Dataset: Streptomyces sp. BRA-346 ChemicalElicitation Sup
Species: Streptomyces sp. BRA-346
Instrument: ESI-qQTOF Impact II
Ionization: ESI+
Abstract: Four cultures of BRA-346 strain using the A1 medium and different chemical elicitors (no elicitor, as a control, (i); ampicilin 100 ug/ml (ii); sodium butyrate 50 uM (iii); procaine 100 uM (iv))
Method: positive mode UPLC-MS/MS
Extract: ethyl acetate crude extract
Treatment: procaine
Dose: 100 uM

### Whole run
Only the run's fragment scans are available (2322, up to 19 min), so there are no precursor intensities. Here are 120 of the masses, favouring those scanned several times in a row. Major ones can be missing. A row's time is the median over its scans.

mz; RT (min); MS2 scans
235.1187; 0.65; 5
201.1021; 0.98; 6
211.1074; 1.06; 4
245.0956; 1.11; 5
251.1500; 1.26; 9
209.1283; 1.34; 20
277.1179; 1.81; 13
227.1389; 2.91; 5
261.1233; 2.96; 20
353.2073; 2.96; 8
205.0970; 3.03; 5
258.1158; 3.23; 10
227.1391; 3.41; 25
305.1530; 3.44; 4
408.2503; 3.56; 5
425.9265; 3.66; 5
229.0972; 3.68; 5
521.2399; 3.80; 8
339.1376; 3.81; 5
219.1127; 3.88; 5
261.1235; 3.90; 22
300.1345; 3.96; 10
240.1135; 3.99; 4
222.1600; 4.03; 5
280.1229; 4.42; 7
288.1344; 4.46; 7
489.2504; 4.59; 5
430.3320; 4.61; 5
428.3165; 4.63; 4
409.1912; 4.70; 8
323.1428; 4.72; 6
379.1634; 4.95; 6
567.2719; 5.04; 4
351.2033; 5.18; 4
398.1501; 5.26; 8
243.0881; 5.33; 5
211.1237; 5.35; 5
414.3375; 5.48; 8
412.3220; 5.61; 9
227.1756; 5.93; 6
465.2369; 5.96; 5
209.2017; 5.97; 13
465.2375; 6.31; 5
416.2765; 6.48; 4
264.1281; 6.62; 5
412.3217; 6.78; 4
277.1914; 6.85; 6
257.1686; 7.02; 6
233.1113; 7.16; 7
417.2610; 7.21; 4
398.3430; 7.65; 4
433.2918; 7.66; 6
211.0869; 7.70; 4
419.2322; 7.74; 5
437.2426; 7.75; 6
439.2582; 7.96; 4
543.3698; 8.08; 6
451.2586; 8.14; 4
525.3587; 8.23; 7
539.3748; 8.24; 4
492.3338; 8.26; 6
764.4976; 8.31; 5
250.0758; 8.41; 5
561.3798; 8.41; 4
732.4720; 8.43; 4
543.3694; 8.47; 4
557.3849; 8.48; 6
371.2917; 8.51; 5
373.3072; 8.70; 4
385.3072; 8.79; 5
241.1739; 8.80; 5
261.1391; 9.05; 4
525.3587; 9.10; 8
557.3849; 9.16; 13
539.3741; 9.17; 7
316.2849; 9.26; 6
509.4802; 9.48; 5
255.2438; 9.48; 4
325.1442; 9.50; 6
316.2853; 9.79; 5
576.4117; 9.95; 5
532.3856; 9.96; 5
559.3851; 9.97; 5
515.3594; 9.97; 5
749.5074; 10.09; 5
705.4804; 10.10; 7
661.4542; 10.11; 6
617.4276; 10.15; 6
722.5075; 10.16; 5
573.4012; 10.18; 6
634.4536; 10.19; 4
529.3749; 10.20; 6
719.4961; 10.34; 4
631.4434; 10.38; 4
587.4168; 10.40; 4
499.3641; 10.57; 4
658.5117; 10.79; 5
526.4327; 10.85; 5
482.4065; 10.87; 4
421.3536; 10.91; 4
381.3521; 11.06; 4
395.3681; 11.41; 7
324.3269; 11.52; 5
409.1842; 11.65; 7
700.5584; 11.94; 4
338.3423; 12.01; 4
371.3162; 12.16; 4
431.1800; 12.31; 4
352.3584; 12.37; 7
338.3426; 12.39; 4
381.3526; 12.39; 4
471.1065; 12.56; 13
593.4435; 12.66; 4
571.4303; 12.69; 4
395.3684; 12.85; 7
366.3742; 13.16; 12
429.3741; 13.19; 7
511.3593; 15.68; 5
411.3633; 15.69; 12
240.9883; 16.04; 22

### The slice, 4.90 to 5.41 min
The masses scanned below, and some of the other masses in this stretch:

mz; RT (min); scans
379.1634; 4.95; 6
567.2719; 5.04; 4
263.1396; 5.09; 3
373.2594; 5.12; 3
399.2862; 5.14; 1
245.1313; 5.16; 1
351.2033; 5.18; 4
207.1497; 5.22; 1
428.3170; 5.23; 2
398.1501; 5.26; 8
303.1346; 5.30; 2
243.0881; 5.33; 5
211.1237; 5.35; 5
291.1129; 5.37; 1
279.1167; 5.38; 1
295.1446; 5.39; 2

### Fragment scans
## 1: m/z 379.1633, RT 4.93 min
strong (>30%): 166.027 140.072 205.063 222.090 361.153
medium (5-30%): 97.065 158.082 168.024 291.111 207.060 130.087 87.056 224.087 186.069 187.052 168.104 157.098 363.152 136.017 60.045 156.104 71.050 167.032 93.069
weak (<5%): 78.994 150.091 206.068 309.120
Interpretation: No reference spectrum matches. Formula candidates: C20H24N2NaO4+, score 0.14. Mass differences fit H2O to 361.153. Fragments with one fitting formula: 158.082 C7H12NO3+, 157.098 C7H13N2O2+, 140.072 C7H10NO2+, 130.087 C6H12NO2+, 97.065 C6H9O+, 87.056 C3H7N2O+, 71.050 C4H7O+, 60.045 C2H6NO+.

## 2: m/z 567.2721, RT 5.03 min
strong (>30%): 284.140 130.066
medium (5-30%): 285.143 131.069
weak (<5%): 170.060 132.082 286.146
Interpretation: The ion is C32H35N6O4+. Confidence 1.00.
Peaks: 170.060 C11H8NO+; 130.066 C9H8N+

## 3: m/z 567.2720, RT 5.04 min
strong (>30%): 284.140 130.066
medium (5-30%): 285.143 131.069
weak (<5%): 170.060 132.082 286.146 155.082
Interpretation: The ion is C32H35N6O4+. Confidence 1.00. Class: Carboxylic acids and derivatives.
Peaks: 170.060 C11H8NO+; 130.066 C9H8N+

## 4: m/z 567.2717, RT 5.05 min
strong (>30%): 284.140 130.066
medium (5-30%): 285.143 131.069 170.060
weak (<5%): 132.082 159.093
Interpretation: The ion is C32H35N6O4+. Confidence 1.00.
Peaks: 170.060 C11H8NO+; 130.066 C9H8N+

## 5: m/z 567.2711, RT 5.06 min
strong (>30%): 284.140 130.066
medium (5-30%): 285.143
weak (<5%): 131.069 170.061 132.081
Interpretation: The ion is C32H35N6O4+. Confidence 1.00.
Peaks: 170.061 C11H8NO+; 130.066 C9H8N+

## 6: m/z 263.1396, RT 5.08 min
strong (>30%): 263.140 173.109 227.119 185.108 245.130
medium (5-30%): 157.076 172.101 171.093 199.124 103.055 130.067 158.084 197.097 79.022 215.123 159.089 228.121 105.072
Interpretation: The ion is C14H19N2O3+. Confidence 1.00.
Peaks: 263.140 C14H19N2O3+ precursor; 245.130 C14H17N2O2+; 227.119 C14H15N2O+; 199.124 C13H15N2+; 185.108 C12H13N2+; 173.109 C11H13N2+; 172.101 C11H12N2+•; 171.093 C11H11N2+; 158.084 C10H10N2+•; 157.076 C10H9N2+; 130.067 C9H8N+; 103.055 C8H7+

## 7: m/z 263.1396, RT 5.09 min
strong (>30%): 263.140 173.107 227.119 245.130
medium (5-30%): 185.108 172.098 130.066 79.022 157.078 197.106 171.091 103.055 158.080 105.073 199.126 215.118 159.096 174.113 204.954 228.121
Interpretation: Ion C14H19N2O3+, likely [M+H]+ of C14H18N2O3; structure open. Confidence 0.97.
Peaks: 263.140 C14H19N2O3+ precursor; 245.130 C14H17N2O2+; 227.119 C14H15N2O+; 197.106 C10H15NO3+•; 185.108 C12H13N2+; 172.098 C8H14NO3+; 157.078 C10H9N2+; 130.066 C9H8N+; 103.055 C8H7+
Ranked candidates for C14H18N2O3 [M+H]+: Cc1cc2ncc(CC(O)C(O)CO)nc2cc1C (in silico), p=0.15; none of these, p=0.85

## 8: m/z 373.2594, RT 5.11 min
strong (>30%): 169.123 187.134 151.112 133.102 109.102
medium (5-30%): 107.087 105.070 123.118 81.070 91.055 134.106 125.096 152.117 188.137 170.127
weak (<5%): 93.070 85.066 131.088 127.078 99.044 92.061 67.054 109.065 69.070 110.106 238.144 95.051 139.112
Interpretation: The ion is C20H37O6+. Confidence 0.99.
Peaks: 187.134 C10H19O3+; 169.123 C10H17O2+; 151.112 C10H15O+; 133.102 C10H13+; 125.096 C8H13O+; 123.118 C9H15+; 109.102 C8H13+; 107.087 C8H11+; 105.070 C8H9+; 91.055 C7H7+; 81.070 C6H9+

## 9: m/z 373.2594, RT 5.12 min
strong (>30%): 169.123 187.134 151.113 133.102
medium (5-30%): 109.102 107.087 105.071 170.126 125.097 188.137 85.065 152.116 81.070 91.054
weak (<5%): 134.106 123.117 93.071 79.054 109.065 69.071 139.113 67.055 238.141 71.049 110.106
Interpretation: The ion is C20H37O6+. Confidence 0.99.
Peaks: 187.134 C10H19O3+; 169.123 C10H17O2+; 151.113 C10H15O+; 133.102 C10H13+; 125.097 C8H13O+; 109.102 C8H13+; 107.087 C8H11+; 105.071 C8H9+; 91.054 C7H7+; 85.065 C5H9O+; 81.070 C6H9+

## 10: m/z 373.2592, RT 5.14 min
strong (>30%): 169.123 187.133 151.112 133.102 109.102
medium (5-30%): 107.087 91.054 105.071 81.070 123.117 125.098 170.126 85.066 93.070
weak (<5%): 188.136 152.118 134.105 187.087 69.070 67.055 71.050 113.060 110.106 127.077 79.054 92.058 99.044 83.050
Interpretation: The ion is C20H37O6+. Confidence 0.99.
Peaks: 187.133 C10H19O3+; 169.123 C10H17O2+; 151.112 C10H15O+; 133.102 C10H13+; 125.098 C8H13O+; 123.117 C9H15+; 109.102 C8H13+; 107.087 C8H11+; 105.071 C8H9+; 93.070 C7H9+; 91.054 C7H7+; 85.066 C5H9O+; 81.070 C6H9+

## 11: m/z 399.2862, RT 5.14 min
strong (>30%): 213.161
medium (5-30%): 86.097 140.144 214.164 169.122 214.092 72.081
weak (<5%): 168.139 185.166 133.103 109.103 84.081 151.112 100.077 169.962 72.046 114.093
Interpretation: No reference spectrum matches. Formula candidates: C21H39N2O5+, score 0.73. Top candidate: [M+H]+ of C21H38N2O5. Assuming C21H39N2O5+: peaks explained: 213.161 C11H21N2O2+, 185.166 C10H21N2O+, 168.139 C10H18NO+, 140.144 C9H18N+, 86.097 C5H12N+, 72.081 C4H10N+.

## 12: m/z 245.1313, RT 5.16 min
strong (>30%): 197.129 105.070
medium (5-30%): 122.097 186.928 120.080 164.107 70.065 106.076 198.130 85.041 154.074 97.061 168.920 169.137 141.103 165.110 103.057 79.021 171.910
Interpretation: Ion C14H17N2O2+, likely [M+H]+ of C14H16N2O2; structure open.

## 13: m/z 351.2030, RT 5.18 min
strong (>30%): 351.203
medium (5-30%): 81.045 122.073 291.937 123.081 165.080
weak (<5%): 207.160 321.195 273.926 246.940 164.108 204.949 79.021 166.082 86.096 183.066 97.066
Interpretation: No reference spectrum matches. No confident formula. Mass differences fit CH2O to 321.195. Fragments with one fitting formula: 164.108 C10H14NO+, 97.066 C6H9O+, 81.045 C4H5N2+.

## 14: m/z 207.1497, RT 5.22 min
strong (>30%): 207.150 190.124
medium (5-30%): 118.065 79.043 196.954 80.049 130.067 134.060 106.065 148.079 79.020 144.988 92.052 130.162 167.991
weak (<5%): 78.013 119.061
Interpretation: Ion C12H19N2O+, likely [M+H]+ of C12H18N2O; structure open. Confidence 0.75.
Peaks: 207.150 C12H19N2O+ precursor; 190.124 C12H16NO+; 134.060 C8H8NO+; 119.061 C7H7N2+; 118.065 C8H8N+; 106.065 C7H8N+; 79.043 C5H5N+•

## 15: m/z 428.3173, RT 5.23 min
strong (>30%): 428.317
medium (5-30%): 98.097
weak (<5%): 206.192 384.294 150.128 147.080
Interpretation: Best ion formula, uncertain: C27H42NO3+. Confidence 0.89.
Peaks: 428.317 C27H42NO3+ precursor; 206.192 C14H24N+; 150.128 C10H16N+; 98.097 C6H12N+
Ranked candidates for C27H41NO3 [M+H]+: CC1CCC2C(C)C3CCC4(O)C(CC5C4CC(=O)C4CC(=O)CCC45C)C3CN2C1, p=0.28; CC12CCC(=O)C=C1CCC1C2CCC2(C)C(OC(=O)CCN3CCCCC3)CCC12, p=0.07; CC1CCC2C(C)C3C(CC4C5CC=C6CC(O)CC(=O)C6(C)C5CC(O)C43C)N2C1, p=0.03; none of these, p=0.62

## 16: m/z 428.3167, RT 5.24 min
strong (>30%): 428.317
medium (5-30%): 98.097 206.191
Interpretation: Ion C27H42NO3+, likely [M+H]+ of C27H41NO3; structure open. Confidence 0.88.
Peaks: 428.317 C27H42NO3+ precursor; 206.191 C14H24N+; 98.097 C6H12N+
Ranked candidates for C27H41NO3 [M+H]+: Peimisine, CC1=C2CC3C(CC(=O)C4CC(O)CCC43C)C2CCC12OC1CC(C)CNC1C2C, p=0.12; CC1CCC2C(C)C3CCC4(O)C(CC5C4CC(=O)C4CC(=O)CCC45C)C3CN2C1, p=0.05; none of these, p=0.83

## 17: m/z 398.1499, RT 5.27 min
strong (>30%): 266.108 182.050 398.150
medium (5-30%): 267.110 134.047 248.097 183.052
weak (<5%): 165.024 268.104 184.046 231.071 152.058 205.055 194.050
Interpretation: [M+H]+ of C16H23N5O5S; best candidate, uncertain: 2-Methylthioribosyl-trans-zeatin, CSc1nc(NCC=C(C)CO)c2ncn(C3OC(CO)C(O)C3O)c2n1. Confidence 0.69.
Peaks: 398.150 C16H24N5O5S+ precursor; 134.047 C5H4N5+
Ranked candidates for C16H23N5O5S [M+H]+: 2-Methylthioribosyl-trans-zeatin, CSc1nc(NCC=C(C)CO)c2ncn(C3OC(CO)C(O)C3O)c2n1, p=0.69; none of these, p=0.31

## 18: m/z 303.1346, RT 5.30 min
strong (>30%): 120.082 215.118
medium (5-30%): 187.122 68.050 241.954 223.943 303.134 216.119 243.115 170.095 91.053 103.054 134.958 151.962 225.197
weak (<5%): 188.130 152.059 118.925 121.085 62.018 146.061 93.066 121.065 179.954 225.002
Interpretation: Ion C16H19N2O4+, likely [M+H]+ of C16H18N2O4; structure open. Confidence 0.97. Class: Carboxylic acids and derivatives.
Peaks: 303.134 C16H19N2O4+ precursor; 243.115 C14H15N2O2+; 215.118 C13H15N2O+; 120.082 C8H10N+; 103.054 C8H7+; 68.050 C4H6N+

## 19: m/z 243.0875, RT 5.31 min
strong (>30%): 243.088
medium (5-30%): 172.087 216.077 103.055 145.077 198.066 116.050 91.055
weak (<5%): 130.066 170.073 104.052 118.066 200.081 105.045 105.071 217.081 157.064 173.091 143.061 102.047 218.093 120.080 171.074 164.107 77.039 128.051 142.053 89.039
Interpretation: [M+H]+ of lumichrome (C12H10N4O2); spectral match. c12nc3cc(C)c(C)cc3nc1c(=O)[nH]c(=O)[nH]2 Isomers are not excluded.
Peaks: 243.088 C12H11N4O2+ precursor; 216.077 C11H10N3O2+; 198.066 C11H8N3O+; 172.087 C10H10N3+; 170.073 C10H8N3+; 145.077 C9H9N2+; 143.061 C9H7N2+; 130.066 C9H8N+; 118.066 C8H8N+; 116.050 C8H6N+; 103.055 C8H7+; 91.055 C7H7+

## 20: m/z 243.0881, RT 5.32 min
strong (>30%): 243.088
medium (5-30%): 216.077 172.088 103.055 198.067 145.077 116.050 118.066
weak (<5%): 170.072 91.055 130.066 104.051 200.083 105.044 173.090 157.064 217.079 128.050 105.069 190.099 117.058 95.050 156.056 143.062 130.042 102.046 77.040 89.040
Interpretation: Level 2: lumichrome | C12H10N4O2 | [M+H]+ | Cc1cc2nc3[nH]c(=O)[nH]c(=O)c3nc2cc1C Isomers are not excluded.
Peaks: 243.088 C12H11N4O2+ precursor; 216.077 C11H10N3O2+; 200.083 C11H10N3O+; 198.067 C11H8N3O+; 172.088 C10H10N3+; 170.072 C10H8N3+; 145.077 C9H9N2+; 143.062 C9H7N2+; 130.066 C9H8N+; 118.066 C8H8N+; 116.050 C8H6N+; 104.051 C7H6N+; 103.055 C8H7+; 95.050 C6H7O+; 91.055 C7H7+

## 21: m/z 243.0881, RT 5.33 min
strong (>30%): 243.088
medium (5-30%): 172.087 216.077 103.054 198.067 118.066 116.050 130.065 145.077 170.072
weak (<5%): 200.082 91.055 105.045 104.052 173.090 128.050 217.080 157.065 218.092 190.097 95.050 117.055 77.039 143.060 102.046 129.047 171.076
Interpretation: lumichrome, Cc1cc2nc3[nH]c(=O)[nH]c(=O)c3nc2cc1C; C12H10N4O2, [M+H]+. No standard was run. Confidence 0.99.
Peaks: 243.088 C12H11N4O2+ precursor; 198.067 C11H8N3O+; 172.087 C10H10N3+; 170.072 C10H8N3+; 145.077 C9H9N2+; 130.065 C9H8N+; 128.050 C9H6N+; 118.066 C8H8N+; 116.050 C8H6N+; 105.045 C6H5N2+; 103.054 C8H7+; 95.050 C6H7O+; 91.055 C7H7+; 77.039 C6H5+ phenyl
Ranked candidates for C12H10N4O2 [M+H]+: lumichrome, Cc1cc2nc3[nH]c(=O)[nH]c(=O)c3nc2cc1C, p=0.99; none of these, p=0.01

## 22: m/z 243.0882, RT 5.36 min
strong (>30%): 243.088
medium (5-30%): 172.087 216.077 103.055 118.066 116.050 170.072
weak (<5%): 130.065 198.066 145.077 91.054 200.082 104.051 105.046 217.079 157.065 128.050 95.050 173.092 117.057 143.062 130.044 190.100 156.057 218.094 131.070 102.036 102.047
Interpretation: [M+H]+, C12H10N4O2, Cc1cc2nc3[nH]c(=O)[nH]c(=O)c3nc2cc1C, lumichrome [level 2].
Peaks: 243.088 C12H11N4O2+ precursor; 216.077 C11H10N3O2+; 200.082 C11H10N3O+; 170.072 C10H8N3+; 145.077 C9H9N2+; 143.062 C9H7N2+; 130.065 C9H8N+; 118.066 C8H8N+; 116.050 C8H6N+; 104.051 C7H6N+; 103.055 C8H7+; 95.050 C6H7O+; 91.054 C7H7+

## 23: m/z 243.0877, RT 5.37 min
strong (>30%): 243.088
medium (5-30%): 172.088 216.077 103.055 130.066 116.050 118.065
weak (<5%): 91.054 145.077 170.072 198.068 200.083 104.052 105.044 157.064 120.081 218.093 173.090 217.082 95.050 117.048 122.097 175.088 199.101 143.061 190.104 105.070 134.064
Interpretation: Level 2: lumichrome | C12H10N4O2 | [M+H]+ | Cc1cc2nc3[nH]c(=O)[nH]c(=O)c3nc2cc1C.
Peaks: 243.088 C12H11N4O2+ precursor; 216.077 C11H10N3O2+; 200.083 C11H10N3O+; 198.068 C11H8N3O+; 172.088 C10H10N3+; 170.072 C10H8N3+; 157.064 C9H7N3+•; 145.077 C9H9N2+; 143.061 C9H7N2+; 130.066 C9H8N+; 118.065 C8H8N+; 116.050 C8H6N+; 103.055 C8H7+; 95.050 C6H7O+; 91.054 C7H7+

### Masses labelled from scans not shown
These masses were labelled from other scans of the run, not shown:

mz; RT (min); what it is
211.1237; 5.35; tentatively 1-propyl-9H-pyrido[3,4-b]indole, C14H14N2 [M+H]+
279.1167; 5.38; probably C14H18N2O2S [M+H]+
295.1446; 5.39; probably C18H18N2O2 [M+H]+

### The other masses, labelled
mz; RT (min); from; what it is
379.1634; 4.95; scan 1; unknown
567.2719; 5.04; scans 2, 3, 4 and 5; C32H35N6O4+
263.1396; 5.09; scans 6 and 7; probably C14H18N2O3 [M+H]+
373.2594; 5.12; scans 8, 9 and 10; C20H37O6+
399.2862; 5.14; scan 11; unknown
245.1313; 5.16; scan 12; probably C14H16N2O2 [M+H]+
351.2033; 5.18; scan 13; unknown
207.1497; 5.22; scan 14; probably C12H18N2O [M+H]+
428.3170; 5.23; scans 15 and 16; probably C27H41NO3 [M+H]+
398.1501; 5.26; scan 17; tentatively 2-Methylthioribosyl-trans-zeatin, C16H23N5O5S [M+H]+
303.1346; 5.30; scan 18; probably C16H18N2O4 [M+H]+
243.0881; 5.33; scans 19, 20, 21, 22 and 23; putatively lumichrome, C12H10N4O2 [M+H]+
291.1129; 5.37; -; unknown